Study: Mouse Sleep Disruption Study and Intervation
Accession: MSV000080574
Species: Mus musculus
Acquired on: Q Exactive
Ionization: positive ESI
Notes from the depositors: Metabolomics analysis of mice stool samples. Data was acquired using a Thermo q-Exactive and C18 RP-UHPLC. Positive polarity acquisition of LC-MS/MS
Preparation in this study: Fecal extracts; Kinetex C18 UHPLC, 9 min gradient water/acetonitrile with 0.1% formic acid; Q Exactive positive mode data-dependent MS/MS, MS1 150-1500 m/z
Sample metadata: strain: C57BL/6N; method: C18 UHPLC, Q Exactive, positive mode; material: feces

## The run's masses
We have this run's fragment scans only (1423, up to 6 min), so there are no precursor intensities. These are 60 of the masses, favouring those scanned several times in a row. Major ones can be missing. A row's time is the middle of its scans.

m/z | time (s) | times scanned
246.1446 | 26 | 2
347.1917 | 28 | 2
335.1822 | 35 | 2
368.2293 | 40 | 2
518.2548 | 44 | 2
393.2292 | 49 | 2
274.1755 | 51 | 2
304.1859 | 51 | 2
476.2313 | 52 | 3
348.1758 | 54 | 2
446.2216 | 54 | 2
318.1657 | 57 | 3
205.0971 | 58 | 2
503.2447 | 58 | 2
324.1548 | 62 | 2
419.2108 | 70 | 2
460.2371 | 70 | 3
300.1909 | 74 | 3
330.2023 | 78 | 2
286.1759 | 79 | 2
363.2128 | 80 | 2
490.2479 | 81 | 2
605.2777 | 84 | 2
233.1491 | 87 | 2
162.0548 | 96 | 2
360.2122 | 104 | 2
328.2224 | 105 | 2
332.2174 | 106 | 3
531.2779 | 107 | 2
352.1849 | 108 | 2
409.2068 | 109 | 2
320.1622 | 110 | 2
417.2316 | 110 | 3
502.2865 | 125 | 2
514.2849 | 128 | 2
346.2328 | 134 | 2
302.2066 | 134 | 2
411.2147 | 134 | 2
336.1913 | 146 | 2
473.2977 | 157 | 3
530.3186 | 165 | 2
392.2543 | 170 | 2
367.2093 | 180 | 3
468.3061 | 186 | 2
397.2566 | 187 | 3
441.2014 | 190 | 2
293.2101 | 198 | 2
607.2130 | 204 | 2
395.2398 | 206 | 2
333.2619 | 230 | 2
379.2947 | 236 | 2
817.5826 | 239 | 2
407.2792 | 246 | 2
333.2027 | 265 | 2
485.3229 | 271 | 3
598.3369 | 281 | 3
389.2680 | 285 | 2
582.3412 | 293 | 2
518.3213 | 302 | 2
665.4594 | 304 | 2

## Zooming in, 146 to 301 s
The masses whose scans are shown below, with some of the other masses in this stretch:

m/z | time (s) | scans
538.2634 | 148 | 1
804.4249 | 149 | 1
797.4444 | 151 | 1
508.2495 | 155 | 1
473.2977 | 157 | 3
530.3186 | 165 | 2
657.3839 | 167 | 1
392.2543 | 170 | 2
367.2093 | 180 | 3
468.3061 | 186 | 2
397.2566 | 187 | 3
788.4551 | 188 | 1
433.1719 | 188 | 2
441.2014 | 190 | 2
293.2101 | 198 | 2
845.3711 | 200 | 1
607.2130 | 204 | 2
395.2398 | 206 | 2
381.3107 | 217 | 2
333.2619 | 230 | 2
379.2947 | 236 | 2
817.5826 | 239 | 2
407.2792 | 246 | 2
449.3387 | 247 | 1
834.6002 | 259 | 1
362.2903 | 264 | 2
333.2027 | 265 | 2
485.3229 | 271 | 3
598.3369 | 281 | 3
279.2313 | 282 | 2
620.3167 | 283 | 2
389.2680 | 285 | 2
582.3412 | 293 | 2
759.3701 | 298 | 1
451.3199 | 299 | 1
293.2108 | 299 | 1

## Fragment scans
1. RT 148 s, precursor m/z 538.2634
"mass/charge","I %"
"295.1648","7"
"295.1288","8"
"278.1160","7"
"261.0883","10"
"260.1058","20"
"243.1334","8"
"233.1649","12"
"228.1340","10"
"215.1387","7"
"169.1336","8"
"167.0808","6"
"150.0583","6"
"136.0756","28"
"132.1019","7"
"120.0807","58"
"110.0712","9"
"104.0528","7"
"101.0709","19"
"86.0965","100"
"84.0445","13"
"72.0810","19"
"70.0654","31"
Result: Small ions: 101.0709 C4H9N2O+, 86.0965 C5H12N+, 84.0445 C4H6NO+, 72.0810 C4H10N+, 70.0654 C4H8N+.

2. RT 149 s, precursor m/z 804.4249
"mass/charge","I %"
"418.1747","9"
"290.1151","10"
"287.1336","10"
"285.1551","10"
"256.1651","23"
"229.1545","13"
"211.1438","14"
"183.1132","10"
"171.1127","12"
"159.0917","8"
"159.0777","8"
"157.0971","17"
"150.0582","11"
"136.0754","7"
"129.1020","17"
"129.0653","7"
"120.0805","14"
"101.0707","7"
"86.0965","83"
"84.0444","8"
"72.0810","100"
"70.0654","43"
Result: Ion formula probably C37H58N9O11+. This spectrum alone may not be enough to confirm it.
Fragment ions: 70.0654: C4H8N+; 72.0810: C4H10N+; 84.0444: C4H6NO+; 86.0965: C5H12N+; 101.0707: C4H9N2O+; 129.0653: C5H9N2O2+; 136.0754: C8H10NO+; 157.0971: C7H13N2O2+; 159.0917: C10H11N2+; 171.1127: C8H15N2O2+; 183.1132: C9H15N2O2+; 211.1438: C11H19N2O2+; 229.1545: C11H21N2O3+; 256.1651: C12H22N3O3+

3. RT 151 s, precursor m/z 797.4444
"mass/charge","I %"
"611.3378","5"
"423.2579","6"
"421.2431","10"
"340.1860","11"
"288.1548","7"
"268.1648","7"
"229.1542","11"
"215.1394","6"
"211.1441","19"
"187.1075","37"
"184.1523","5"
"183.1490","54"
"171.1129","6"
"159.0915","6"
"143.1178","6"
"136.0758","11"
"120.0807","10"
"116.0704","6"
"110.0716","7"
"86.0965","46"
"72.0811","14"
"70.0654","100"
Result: Small ions: 159.0915 C10H11N2+, 116.0704 C5H10NO2+, 86.0965 C5H12N+, 72.0811 C4H10N+, 70.0654 C4H8N+.

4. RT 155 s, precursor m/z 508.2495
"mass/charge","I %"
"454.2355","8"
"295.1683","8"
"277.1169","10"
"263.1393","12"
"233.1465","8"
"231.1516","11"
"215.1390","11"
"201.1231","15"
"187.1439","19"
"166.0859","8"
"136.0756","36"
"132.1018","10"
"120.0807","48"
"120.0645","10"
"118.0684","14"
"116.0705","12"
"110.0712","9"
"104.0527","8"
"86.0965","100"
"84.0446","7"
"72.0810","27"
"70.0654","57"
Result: Small ions: 120.0645 C4H10NO3+, 116.0705 C5H10NO2+, 86.0965 C5H12N+, 84.0446 C4H6NO+, 72.0810 C4H10N+, 70.0654 C4H8N+.

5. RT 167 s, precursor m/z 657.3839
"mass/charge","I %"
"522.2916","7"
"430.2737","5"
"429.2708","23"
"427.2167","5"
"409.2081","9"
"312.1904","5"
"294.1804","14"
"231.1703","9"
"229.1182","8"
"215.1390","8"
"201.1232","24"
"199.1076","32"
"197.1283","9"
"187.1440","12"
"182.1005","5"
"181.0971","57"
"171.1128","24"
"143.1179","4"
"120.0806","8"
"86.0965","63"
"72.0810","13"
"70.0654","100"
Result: Small ions: 86.0965 C5H12N+, 72.0810 C4H10N+, 70.0654 C4H8N+.

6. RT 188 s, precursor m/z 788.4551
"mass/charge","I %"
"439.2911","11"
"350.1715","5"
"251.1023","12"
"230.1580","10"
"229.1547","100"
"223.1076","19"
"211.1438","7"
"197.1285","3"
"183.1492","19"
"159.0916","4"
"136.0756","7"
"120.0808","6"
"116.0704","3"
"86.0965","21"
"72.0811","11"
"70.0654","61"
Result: Small ions: 86.0965 C5H12N+, 72.0811 C4H10N+, 70.0654 C4H8N+.

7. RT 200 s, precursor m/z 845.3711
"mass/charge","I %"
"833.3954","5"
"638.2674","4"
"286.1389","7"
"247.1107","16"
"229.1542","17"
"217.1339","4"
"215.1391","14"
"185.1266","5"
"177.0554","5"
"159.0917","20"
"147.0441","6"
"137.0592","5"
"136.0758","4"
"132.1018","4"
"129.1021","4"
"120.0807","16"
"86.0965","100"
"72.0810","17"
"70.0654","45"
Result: Small ions: 159.0917 C10H11N2+, 86.0965 C5H12N+, 72.0810 C4H10N+, 70.0654 C4H8N+.

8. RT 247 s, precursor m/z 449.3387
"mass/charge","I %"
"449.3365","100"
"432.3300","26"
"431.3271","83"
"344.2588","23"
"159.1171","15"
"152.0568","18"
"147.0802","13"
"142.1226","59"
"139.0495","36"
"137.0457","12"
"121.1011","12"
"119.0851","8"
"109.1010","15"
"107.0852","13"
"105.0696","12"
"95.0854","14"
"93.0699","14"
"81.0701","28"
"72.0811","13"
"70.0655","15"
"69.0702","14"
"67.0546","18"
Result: Mass differences fit H2O to 431.3271. Small ions: 159.1171 C12H15+, 139.0495 C6H7N2O2+, 121.1011 C9H13+, 119.0851 C9H11+, 109.1010 C8H13+, 107.0852 C8H11+, 105.0696 C8H9+, 95.0854 C7H11+, 93.0699 C7H9+, 81.0701 C6H9+, 72.0811 C4H10N+, 70.0655 C4H8N+, 69.0702 C5H9+, 67.0546 C5H7+.

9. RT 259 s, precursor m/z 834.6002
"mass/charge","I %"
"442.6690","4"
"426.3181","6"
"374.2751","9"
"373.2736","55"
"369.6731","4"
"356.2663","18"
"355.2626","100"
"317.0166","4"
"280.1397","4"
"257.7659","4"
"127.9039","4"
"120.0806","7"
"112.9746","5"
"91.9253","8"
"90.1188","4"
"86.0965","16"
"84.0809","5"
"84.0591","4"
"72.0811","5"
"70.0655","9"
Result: Small ions: 86.0965 C5H12N+, 84.0809 C5H10N+, 72.0811 C4H10N+, 70.0655 C4H8N+.

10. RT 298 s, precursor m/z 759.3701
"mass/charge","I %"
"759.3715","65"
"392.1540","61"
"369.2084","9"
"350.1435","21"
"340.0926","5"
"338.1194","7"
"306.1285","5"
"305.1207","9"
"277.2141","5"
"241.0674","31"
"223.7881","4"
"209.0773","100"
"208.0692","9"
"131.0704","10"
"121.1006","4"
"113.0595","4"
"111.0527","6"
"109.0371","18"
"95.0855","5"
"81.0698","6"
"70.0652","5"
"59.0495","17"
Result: Small ions: 81.0698 C6H9+, 59.0495 C3H7O+.

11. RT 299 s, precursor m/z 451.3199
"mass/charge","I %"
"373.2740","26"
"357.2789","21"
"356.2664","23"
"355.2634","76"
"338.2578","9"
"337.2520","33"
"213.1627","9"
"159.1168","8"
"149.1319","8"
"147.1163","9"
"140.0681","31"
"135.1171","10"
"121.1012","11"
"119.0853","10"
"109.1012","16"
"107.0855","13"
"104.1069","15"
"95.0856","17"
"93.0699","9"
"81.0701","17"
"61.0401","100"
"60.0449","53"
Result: Ion formula probably C30H43O3+. This spectrum alone may not be enough to confirm it.
Fragment ions: 81.0701: C6H9+; 93.0699: C7H9+; 95.0856: C7H11+; 107.0855: C8H11+; 109.1012: C8H13+; 119.0853: C9H11+; 121.1012: C9H13+; 135.1171: C10H15+; 147.1163: C11H15+; 149.1319: C11H17+; 159.1168: C12H15+; 213.1627: C16H21+; 337.2520: C24H33O+; 355.2634: C24H35O2+ (C6H8O lost); 357.2789: C24H37O2+ (C6H6O lost); 373.2740: C24H37O3+ (C6H6 lost)

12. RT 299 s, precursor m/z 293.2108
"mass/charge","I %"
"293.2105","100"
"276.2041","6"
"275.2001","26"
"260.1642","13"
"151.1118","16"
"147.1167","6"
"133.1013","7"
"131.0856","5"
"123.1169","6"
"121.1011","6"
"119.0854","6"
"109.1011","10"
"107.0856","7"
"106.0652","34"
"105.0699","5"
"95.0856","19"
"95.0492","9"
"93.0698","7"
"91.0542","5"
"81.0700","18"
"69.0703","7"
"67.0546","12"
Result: Ion formula C18H29O3+; adduct and structure open.
Fragment ions: 67.0546: C5H7+; 69.0703: C5H9+; 81.0700: C6H9+; 91.0542: C7H7+; 93.0698: C7H9+; 95.0492: C6H7O+; 95.0856: C7H11+; 105.0699: C8H9+; 107.0856: C8H11+; 109.1011: C8H13+; 119.0854: C9H11+; 121.1011: C9H13+; 123.1169: C9H15+; 131.0856: C10H11+; 133.1013: C10H13+; 147.1167: C11H15+; 151.1118: C10H15O+; 275.2001: C18H27O2+ (H2O lost); 293.2105: precursor

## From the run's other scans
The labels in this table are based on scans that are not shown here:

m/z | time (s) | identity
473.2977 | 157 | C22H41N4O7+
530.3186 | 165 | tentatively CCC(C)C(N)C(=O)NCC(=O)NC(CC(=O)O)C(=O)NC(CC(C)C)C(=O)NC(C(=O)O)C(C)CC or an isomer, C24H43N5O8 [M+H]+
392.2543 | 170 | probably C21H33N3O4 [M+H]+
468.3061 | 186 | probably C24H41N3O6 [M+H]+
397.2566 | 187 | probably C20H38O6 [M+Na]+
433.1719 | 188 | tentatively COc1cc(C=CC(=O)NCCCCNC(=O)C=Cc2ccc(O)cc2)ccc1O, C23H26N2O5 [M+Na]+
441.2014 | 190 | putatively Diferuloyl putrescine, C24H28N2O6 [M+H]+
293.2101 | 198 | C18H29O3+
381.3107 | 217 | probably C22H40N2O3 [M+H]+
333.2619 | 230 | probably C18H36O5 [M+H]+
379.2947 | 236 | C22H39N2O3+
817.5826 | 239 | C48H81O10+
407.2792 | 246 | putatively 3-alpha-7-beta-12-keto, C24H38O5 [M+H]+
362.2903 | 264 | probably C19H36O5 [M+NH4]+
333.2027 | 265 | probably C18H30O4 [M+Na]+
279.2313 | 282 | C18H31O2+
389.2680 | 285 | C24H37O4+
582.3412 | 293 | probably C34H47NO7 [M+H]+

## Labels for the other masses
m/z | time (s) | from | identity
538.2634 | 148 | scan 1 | unknown
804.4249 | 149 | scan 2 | tentatively C37H58N9O11+
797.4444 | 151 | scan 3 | unknown
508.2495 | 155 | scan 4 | unknown
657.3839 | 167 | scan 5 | unknown
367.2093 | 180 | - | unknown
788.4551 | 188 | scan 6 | unknown
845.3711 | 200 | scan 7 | unknown
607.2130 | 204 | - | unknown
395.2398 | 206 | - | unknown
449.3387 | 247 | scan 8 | unknown
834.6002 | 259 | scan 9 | unknown
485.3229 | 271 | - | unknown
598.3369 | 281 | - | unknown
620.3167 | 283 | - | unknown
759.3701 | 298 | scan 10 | unknown
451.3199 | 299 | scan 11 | tentatively C30H43O3+
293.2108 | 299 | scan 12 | C18H29O3+